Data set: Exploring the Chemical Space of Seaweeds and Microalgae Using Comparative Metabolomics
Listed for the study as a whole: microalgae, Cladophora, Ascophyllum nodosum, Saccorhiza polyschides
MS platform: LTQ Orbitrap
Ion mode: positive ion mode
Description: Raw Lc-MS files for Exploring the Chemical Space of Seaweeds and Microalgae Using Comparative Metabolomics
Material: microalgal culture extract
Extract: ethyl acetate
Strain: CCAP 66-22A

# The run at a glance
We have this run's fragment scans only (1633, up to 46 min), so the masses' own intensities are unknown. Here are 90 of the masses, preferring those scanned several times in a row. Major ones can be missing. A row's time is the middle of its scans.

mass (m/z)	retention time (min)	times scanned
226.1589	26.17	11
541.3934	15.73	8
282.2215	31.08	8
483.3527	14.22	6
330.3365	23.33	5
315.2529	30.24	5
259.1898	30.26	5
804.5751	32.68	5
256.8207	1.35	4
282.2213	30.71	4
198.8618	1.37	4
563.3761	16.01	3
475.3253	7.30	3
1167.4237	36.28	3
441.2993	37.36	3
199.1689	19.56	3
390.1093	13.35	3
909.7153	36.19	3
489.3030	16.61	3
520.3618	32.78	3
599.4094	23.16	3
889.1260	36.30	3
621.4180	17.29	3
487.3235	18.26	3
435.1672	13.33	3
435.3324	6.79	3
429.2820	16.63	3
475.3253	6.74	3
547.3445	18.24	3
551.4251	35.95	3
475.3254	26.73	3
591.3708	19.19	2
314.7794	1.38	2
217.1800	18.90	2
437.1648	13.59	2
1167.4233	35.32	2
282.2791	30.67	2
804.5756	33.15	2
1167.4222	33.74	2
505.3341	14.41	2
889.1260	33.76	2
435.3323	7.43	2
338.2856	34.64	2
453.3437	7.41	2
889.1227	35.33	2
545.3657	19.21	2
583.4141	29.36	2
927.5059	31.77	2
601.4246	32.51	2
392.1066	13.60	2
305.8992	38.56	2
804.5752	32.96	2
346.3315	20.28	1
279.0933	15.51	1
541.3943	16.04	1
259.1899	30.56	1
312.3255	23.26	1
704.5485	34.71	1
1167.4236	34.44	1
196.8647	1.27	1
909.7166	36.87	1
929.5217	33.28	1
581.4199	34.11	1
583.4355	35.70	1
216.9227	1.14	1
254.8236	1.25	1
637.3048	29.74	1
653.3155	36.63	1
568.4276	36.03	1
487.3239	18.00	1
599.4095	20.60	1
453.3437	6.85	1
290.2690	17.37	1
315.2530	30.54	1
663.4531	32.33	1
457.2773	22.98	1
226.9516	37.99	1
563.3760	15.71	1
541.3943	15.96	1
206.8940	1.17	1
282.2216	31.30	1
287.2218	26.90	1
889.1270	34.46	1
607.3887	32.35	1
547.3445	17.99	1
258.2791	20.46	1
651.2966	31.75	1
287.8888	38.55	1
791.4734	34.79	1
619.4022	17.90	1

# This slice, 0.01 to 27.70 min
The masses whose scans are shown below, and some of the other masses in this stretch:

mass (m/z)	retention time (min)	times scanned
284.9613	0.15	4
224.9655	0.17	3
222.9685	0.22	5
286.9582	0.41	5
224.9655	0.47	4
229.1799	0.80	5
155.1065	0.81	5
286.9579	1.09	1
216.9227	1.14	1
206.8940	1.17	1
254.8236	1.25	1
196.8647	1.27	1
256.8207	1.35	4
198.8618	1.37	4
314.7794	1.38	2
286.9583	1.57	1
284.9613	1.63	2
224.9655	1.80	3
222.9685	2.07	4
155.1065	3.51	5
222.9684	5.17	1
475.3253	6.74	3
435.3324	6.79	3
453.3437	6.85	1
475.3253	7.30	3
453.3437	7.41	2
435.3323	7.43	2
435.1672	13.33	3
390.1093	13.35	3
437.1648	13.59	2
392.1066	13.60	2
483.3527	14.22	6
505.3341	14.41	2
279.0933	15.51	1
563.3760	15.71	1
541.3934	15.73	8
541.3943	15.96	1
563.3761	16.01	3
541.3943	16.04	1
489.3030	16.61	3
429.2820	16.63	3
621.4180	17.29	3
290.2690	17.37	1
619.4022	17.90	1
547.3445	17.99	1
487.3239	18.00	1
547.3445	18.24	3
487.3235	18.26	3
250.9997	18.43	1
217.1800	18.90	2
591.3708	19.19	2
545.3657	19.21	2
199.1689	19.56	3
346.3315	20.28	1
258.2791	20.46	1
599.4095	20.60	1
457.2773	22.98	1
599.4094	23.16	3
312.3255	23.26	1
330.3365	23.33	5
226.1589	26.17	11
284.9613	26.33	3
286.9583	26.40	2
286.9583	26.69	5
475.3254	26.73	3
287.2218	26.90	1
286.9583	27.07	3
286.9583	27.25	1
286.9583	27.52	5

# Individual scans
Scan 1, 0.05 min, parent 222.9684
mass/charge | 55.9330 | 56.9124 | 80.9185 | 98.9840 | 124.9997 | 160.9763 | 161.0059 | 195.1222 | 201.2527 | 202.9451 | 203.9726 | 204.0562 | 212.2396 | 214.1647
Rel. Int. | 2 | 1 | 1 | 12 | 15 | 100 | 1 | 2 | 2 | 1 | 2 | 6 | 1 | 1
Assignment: Composition C4H10Cl2O4P+; not identified further. Possibly formed in the source. Estimated probability 0.95.

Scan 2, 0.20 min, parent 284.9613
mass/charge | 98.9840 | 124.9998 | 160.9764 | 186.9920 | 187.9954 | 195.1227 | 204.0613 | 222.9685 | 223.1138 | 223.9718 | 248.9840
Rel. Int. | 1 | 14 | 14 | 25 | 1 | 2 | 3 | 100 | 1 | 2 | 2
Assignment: Level 2: Tris(2-chloroethyl) phosphate | C6H12Cl3O4P | [M+H]+ | O=P(OCCCl)(OCCCl)OCCCl. Belongs to Organic acids and derivatives > Organic phosphoric acids and derivatives.
Annotated peaks:
248.9840 = C6H12Cl2O4P+ loss of HCl

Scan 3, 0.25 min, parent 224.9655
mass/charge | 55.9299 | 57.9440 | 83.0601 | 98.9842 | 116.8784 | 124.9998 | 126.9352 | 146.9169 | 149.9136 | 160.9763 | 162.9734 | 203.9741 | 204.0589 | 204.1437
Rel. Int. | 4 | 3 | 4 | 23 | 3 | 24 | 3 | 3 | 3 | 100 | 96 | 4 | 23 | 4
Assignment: Reads as inorganic or metal-containing ion. Estimated probability 0.80.

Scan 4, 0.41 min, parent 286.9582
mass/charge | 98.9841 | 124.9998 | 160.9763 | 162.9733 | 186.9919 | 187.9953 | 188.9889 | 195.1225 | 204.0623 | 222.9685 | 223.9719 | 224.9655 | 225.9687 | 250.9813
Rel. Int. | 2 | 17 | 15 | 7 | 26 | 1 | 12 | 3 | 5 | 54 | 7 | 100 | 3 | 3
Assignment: Composition C6H13Cl3O4P+; not identified further. The selected precursor is its M+2 isotope peak. Estimated probability 0.90.

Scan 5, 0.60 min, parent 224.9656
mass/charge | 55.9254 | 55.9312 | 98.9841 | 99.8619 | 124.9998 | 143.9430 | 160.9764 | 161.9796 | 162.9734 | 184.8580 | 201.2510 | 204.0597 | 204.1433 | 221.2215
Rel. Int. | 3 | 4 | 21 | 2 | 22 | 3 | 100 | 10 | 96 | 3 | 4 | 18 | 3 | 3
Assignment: Reads as inorganic or metal-containing ion. Estimated probability 0.80.

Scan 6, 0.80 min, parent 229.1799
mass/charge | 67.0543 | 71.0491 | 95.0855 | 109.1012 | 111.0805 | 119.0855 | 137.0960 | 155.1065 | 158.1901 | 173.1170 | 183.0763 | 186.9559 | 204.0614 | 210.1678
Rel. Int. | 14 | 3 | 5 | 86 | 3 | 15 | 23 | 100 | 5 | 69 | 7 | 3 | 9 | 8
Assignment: Likely formula C13H24O3 ([M+H]+, ion C13H25O3+). Estimated probability 0.72.
Annotated peaks:
173.1170 = C9H17O3+ loss of C4H8
155.1065 = C9H15O2+ loss of C4H10O
119.0855 = C9H11+
109.1012 = C8H13+
95.0855 = C7H11+
67.0543 = C5H7+

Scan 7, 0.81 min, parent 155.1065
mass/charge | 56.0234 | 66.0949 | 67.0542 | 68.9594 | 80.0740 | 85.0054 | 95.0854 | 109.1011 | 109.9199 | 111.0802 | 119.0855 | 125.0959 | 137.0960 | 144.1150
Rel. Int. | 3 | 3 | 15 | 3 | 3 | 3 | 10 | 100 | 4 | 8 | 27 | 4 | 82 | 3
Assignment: Composition C9H15O2+; not identified further. Estimated probability 1.00.
Annotated peaks:
137.0960 = C9H13O+ loss of H2O
125.0959 = C8H13O+ loss of CH2O
119.0855 = C9H11+ loss of 2 H2O
111.0802 = C7H11O+ loss of C2H4O
109.1011 = C8H13+ loss of CH2O2
95.0854 = C7H11+ loss of C2H4O2
67.0542 = C5H7+ loss of C4H8O2

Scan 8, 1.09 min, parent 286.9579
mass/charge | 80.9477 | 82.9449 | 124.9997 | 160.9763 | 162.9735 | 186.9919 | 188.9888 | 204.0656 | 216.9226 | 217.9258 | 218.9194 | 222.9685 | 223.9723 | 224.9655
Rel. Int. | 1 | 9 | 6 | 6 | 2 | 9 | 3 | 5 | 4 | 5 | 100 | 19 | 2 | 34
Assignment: Reads as inorganic or metal-containing ion. Estimated probability 0.80.

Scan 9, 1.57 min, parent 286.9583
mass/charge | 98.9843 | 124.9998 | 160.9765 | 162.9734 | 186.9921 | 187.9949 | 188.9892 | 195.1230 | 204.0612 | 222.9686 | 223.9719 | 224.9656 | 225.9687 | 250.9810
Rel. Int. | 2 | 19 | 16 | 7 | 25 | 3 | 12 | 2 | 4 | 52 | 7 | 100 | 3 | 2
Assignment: Composition C6H13Cl3O4P+; not identified further. The selected precursor is its M+2 isotope peak. Estimated probability 0.93.

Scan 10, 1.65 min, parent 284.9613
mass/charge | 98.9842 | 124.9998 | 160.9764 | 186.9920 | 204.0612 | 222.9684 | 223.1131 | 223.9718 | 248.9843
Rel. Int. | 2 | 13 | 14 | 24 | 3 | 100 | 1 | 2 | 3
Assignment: Tris(2-chloroethyl) phosphate, C6H12Cl3O4P, [M+H]+, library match (level 2). SMILES O=P(OCCCl)(OCCCl)OCCCl. Belongs to Organic phosphoric acids and derivatives.
Annotated peaks:
248.9843 = C6H12Cl2O4P+ loss of HCl

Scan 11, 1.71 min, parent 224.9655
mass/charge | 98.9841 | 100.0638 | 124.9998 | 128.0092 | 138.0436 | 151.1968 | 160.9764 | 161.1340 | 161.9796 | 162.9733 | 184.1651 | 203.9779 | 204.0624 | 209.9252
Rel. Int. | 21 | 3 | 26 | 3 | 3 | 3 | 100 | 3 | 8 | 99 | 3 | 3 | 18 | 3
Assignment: Reads as inorganic or metal-containing ion. Estimated probability 0.80.

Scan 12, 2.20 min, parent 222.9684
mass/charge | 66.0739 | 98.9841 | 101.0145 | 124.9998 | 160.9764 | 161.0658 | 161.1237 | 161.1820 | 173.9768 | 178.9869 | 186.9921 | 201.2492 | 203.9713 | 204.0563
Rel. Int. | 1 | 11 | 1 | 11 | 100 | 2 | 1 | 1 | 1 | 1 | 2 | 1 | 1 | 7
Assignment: Ion formula probably C4H10Cl2O4P+. Estimated probability 0.71. Class: Organic phosphoric acids and derivatives. Possibly formed in the source.

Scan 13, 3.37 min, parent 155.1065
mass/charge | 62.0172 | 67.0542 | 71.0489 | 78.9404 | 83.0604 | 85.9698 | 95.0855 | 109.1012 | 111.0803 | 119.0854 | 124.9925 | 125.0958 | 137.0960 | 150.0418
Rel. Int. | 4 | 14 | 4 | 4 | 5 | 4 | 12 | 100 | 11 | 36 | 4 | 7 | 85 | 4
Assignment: Composition C9H15O2+; not identified further. Estimated probability 1.00.
Annotated peaks:
137.0960 = C9H13O+ loss of H2O
125.0958 = C8H13O+ loss of CH2O
119.0854 = C9H11+ loss of 2 H2O
111.0803 = C7H11O+ loss of C2H4O
109.1012 = C8H13+ loss of CH2O2
95.0855 = C7H11+ loss of C2H4O2
67.0542 = C5H7+ loss of C4H8O2

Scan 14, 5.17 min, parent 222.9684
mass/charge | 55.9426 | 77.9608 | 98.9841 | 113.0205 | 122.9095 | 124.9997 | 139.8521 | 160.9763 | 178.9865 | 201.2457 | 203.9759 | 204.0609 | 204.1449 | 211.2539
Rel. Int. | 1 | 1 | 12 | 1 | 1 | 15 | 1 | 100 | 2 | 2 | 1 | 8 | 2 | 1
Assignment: Composition C4H10Cl2O4P+; not identified further. Possibly formed in the source. Estimated probability 0.95.

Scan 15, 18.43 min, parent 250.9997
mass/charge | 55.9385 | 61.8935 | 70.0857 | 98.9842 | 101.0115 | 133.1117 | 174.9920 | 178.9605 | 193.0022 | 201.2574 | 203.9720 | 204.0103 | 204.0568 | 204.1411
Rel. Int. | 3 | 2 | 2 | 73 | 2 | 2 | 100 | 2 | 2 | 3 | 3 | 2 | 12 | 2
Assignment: Composition C6H14Cl2O4P+; not identified further. Possibly formed in the source. Estimated probability 0.97.

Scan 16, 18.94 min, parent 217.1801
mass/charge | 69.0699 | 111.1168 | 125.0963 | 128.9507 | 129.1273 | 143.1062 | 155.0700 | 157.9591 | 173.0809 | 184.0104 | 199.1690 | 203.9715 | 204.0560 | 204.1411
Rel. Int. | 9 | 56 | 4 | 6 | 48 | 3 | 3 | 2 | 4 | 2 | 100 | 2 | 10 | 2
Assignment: Likely formula C12H24O3 ([M+H]+, ion C12H25O3+). Estimated probability 0.99.
Annotated peaks:
199.1690 = C12H23O2+ loss of H2O
129.1273 = C8H17O+ loss of C4H8O2
111.1168 = C8H15+
69.0699 = C5H9+
Ranked candidates for C12H24O3 [M+H]+:
CC(C)C(=O)OCC(C)(C)C(O)C(C)C 0.10
3-hydroxy-2,4,4-trimethylpentyl 2-methylpropanoate, CC(C)C(=O)OCC(C)C(O)C(C)(C)C 0.03
something else 0.87

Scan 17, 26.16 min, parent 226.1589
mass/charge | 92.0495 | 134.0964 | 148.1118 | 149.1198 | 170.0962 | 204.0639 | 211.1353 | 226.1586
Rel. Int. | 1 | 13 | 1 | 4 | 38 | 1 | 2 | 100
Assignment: Composition C16H20N+; not identified further. Estimated probability 1.00. Class: Benzene and substituted derivatives.
Annotated peaks:
226.1586 = C16H20N+ (precursor)
170.0962 = C12H12N+ loss of C4H8
149.1198 = C10H15N+•
134.0964 = C9H12N+ loss of C7H8

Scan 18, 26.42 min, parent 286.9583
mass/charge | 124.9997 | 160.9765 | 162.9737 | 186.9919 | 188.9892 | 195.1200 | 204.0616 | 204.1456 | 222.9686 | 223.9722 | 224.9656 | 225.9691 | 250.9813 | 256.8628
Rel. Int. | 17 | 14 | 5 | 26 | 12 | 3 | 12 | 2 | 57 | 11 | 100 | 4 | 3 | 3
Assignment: Composition C6H13Cl3O4P+; not identified further. The selected precursor is its M+2 isotope peak.

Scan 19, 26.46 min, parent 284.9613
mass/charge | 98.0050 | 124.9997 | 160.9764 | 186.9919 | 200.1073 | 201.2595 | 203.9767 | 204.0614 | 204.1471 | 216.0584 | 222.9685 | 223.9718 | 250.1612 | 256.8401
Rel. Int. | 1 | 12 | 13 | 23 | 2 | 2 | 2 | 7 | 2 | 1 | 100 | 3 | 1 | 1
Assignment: [M+H]+ of C6H12Cl3O4P; a weak lead is Tris(2-chloroethyl) phosphate, O=P(OCCCl)(OCCCl)OCCCl or something close to it. Estimated probability 0.55.
Ranked candidates for C6H12Cl3O4P [M+H]+:
Tris(2-chloroethyl) phosphate, O=P(OCCCl)(OCCCl)OCCCl 0.43
something else 0.57

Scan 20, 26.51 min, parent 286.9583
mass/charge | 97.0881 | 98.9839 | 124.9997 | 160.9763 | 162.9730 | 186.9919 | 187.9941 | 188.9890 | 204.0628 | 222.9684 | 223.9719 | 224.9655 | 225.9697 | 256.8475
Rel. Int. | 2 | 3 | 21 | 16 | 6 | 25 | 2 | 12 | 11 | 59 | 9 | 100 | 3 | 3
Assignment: Composition C6H13Cl3O4P+; not identified further. The selected precursor is its M+2 isotope peak.

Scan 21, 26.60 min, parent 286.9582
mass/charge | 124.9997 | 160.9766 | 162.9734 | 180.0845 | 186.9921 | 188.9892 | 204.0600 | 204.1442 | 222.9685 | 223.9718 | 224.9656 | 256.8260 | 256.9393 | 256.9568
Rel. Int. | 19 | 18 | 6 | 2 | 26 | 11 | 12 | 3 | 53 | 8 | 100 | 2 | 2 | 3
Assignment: Reads as inorganic or metal-containing ion. Estimated probability 0.80.

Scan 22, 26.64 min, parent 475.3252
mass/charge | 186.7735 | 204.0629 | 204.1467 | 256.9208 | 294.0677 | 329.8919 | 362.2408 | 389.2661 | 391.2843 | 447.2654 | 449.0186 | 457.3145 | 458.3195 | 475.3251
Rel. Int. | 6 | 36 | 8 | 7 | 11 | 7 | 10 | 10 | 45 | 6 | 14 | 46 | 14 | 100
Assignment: Neutral losses: H2O to 457.3145. Candidate ion formulas, none certain: C24H44N4NaO4+, score 0.14. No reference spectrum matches.

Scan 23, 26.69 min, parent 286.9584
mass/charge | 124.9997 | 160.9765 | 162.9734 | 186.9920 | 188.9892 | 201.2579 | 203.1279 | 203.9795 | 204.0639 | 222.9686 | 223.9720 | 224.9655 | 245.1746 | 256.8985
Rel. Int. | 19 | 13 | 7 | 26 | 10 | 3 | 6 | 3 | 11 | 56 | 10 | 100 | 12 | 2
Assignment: Reads as inorganic or metal-containing ion. Estimated probability 0.80.

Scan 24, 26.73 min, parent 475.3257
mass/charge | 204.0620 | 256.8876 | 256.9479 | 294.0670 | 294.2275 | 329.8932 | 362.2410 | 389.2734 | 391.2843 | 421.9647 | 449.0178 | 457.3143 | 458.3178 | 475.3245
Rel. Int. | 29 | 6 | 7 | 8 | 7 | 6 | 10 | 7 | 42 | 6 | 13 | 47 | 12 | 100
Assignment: Neutral losses: H2O to 457.3143. Candidate ion formulas, none certain: C24H44N4NaO4+, score 0.21. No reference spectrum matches.

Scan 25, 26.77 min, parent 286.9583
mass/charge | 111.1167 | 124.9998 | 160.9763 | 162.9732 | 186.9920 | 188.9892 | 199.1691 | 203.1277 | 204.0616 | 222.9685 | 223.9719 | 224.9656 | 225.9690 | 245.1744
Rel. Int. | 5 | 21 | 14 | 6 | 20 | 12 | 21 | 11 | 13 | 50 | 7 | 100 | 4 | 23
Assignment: Reads as inorganic or metal-containing ion. Estimated probability 0.80.

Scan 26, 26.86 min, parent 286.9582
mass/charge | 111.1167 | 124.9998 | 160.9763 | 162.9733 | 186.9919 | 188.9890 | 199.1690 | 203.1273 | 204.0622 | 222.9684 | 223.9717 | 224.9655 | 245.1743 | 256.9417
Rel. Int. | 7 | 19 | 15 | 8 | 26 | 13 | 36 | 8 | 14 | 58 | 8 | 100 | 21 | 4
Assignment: Reads as inorganic or metal-containing ion. Estimated probability 0.80.

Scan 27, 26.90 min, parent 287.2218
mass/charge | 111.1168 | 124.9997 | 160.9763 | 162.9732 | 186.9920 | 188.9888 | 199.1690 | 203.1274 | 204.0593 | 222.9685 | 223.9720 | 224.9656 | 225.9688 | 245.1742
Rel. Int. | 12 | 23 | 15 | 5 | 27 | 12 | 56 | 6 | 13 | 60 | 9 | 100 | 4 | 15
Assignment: Neutral losses: C3H6 to 245.1742. No confident formula. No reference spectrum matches.

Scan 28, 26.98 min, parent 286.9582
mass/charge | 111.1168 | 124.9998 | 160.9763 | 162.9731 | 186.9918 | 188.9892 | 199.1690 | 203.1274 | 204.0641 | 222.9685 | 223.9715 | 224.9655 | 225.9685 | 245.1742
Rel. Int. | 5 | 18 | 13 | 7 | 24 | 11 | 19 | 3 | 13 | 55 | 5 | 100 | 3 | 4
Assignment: Ion formula probably C6H13Cl3O4P+. The selected precursor is its M+2 isotope peak.

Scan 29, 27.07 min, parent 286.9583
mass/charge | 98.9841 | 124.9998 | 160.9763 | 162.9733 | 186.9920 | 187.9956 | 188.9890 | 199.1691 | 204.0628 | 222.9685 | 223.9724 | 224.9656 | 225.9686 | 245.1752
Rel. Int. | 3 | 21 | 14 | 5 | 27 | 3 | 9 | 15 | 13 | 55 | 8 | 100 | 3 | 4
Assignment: Ion formula probably C6H13Cl3O4P+. The selected precursor is its M+2 isotope peak.

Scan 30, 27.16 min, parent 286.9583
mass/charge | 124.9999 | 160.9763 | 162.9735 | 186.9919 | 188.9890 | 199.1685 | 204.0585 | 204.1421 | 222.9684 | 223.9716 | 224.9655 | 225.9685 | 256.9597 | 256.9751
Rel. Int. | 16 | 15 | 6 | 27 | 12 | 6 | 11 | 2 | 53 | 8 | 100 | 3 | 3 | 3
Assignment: Ion formula probably C6H13Cl3O4P+. The selected precursor is its M+2 isotope peak.

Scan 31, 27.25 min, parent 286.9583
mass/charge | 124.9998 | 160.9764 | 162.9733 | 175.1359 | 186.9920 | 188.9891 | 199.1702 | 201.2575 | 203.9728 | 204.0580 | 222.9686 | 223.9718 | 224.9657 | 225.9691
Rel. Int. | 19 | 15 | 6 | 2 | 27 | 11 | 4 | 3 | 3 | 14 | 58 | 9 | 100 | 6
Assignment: Ion formula probably C6H13Cl3O4P+. The selected precursor is its M+2 isotope peak.

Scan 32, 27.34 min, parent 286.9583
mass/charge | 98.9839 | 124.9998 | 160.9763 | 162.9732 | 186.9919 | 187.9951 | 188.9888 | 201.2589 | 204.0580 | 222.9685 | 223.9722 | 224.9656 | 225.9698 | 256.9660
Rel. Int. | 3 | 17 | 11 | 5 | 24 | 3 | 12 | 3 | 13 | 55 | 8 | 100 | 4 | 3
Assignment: Ion formula probably C6H13Cl3O4P+. The selected precursor is its M+2 isotope peak.

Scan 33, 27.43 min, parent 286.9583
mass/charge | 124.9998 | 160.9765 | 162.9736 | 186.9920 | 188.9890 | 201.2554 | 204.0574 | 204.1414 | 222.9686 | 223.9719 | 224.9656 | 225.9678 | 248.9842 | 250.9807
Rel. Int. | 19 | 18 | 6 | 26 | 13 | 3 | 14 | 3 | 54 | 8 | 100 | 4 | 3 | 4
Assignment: Composition C6H13Cl3O4P+; not identified further. The selected precursor is its M+2 isotope peak.

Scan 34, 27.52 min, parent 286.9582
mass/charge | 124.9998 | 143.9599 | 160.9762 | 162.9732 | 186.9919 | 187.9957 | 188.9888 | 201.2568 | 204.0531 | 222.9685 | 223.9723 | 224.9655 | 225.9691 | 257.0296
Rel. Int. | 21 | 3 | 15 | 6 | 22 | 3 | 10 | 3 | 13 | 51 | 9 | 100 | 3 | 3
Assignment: Composition C6H13Cl3O4P+; not identified further. The selected precursor is its M+2 isotope peak.

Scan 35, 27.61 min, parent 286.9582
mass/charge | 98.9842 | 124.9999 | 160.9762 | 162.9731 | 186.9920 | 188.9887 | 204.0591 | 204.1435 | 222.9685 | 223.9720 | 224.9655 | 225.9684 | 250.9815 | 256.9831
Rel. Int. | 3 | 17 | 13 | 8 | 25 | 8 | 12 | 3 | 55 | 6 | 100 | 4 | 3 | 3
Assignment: Composition C6H13Cl3O4P+; not identified further. The selected precursor is its M+2 isotope peak.

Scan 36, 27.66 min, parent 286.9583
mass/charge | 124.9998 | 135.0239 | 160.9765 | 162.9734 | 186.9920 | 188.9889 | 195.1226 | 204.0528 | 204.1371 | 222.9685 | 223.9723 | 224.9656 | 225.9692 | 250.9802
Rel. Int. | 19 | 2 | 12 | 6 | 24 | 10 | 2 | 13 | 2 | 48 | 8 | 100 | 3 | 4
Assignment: Composition C6H13Cl3O4P+; not identified further. The selected precursor is its M+2 isotope peak.

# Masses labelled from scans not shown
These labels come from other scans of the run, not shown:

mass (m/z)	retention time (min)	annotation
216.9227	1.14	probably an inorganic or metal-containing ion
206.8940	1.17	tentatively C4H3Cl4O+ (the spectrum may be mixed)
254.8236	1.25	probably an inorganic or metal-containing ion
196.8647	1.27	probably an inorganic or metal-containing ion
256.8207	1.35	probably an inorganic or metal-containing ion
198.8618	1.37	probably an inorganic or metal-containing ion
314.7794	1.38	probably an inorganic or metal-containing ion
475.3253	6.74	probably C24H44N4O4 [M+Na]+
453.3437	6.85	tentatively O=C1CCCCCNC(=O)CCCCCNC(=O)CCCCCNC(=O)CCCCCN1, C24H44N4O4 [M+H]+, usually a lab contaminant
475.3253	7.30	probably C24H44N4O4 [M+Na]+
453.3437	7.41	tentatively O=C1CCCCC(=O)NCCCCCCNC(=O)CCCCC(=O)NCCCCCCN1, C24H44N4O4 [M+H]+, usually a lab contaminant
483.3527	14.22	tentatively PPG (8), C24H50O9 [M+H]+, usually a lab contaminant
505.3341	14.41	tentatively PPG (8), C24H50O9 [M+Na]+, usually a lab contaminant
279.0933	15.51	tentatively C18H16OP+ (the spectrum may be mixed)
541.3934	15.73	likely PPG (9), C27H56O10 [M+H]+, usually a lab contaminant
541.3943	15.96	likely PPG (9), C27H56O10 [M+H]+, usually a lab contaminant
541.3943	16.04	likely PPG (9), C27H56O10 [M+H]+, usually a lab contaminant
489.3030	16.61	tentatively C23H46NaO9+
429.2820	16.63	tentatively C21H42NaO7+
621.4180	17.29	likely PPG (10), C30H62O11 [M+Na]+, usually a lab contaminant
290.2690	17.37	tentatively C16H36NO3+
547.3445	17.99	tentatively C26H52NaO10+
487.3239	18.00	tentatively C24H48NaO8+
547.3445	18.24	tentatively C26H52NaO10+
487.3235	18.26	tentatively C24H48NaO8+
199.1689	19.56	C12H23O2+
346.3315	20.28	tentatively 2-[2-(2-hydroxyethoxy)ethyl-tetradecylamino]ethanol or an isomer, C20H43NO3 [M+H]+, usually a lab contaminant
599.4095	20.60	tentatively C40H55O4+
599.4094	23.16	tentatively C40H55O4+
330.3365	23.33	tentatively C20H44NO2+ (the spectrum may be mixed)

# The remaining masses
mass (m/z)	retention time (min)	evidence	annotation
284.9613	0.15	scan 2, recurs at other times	putatively Tris(2-chloroethyl) phosphate, C6H12Cl3O4P [M+H]+, usually a lab contaminant (perhaps background, or a peak's tail)
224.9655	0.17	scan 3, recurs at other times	probably an inorganic or metal-containing ion (perhaps background, or a peak's tail)
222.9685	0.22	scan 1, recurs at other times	probably C4H10Cl2O4P+ (perhaps background, or a peak's tail)
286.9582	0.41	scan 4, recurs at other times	perhaps an isotope peak of C6H13Cl3O4P+ (perhaps background, or a peak's tail)
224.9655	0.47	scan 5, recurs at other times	probably an inorganic or metal-containing ion (perhaps background, or a peak's tail)
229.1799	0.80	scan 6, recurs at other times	probably C13H24O3 [M+H]+ (perhaps background, or a peak's tail)
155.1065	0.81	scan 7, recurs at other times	C9H15O2+ (perhaps background, or a peak's tail)
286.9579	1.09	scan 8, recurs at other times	probably an inorganic or metal-containing ion (perhaps background, or a peak's tail)
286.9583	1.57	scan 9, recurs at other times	perhaps an isotope peak of C6H13Cl3O4P+ (perhaps background, or a peak's tail)
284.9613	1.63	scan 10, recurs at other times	putatively Tris(2-chloroethyl) phosphate, C6H12Cl3O4P [M+H]+, usually a lab contaminant (perhaps background, or a peak's tail)
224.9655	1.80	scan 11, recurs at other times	probably an inorganic or metal-containing ion (perhaps background, or a peak's tail)
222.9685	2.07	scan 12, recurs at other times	tentatively C4H10Cl2O4P+ (perhaps background, or a peak's tail)
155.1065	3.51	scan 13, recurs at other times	C9H15O2+ (perhaps background, or a peak's tail)
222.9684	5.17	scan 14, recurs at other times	probably C4H10Cl2O4P+ (perhaps background, or a peak's tail)
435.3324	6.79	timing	probably [M+H-H2O]+ of the molecule that gives 453.3437 (tentatively O=C1CCCCCNC(=O)CCCCCNC(=O)CCCCCNC(=O)CCCCCN1), usually a lab contaminant
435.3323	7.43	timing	probably [M+H-H2O]+ of the molecule that gives 453.3437 (tentatively O=C1CCCCC(=O)NCCCCCCNC(=O)CCCCC(=O)NCCCCCCN1), usually a lab contaminant
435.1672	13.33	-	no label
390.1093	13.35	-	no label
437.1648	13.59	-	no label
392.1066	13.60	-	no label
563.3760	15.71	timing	probably [M+Na]+ of the molecule that gives 541.3934 (likely PPG (9)), usually a lab contaminant
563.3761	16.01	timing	probably [M+Na]+ of the molecule that gives 541.3943 (likely PPG (9)), usually a lab contaminant
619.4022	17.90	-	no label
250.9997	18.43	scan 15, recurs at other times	probably C6H14Cl2O4P+ (perhaps background, or a peak's tail)
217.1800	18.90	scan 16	probably C12H24O3 [M+H]+
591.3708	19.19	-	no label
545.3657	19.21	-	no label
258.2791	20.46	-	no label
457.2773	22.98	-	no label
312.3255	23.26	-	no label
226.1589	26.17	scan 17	C16H20N+
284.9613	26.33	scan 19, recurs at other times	tentatively Tris(2-chloroethyl) phosphate or an isomer, C6H12Cl3O4P [M+H]+, usually a lab contaminant (perhaps background, or a peak's tail)
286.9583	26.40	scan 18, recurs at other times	perhaps an isotope peak of C6H13Cl3O4P+ (perhaps background, or a peak's tail)
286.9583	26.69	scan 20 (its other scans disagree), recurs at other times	perhaps an isotope peak of C6H13Cl3O4P+ (perhaps background, or a peak's tail)
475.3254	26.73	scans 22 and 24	no label
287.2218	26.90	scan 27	no label
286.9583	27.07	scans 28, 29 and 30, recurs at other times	perhaps an isotope peak of C6H13Cl3O4P+ (perhaps background, or a peak's tail)
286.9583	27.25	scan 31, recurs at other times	perhaps an isotope peak of C6H13Cl3O4P+ (perhaps background, or a peak's tail)
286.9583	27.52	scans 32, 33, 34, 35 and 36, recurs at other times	perhaps an isotope peak of C6H13Cl3O4P+ (perhaps background, or a peak's tail)

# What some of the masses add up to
- At 6.85 min, 2 masses probably come from one molecule, tentatively O=C1CCCCCNC(=O)CCCCCNC(=O)CCCCCNC(=O)CCCCCN1 (C24H44N4O4), usually a lab contaminant: 453.3437 [M+H]+ and 435.3324 [M+H-H2O]+.
- At 7.41 min, 2 masses probably come from one molecule, tentatively O=C1CCCCC(=O)NCCCCCCNC(=O)CCCCC(=O)NCCCCCCN1 (C24H44N4O4), usually a lab contaminant: 453.3437 [M+H]+ and 435.3323 [M+H-H2O]+.
- At 15.73 min, 2 masses probably come from one molecule, likely PPG (9) (C27H56O10), usually a lab contaminant: 541.3934 [M+H]+ and 563.3760 [M+Na]+.
- At 15.96 min, 2 masses probably come from one molecule, likely PPG (9) (C27H56O10), usually a lab contaminant: 541.3943 [M+H]+ and 563.3761 [M+Na]+.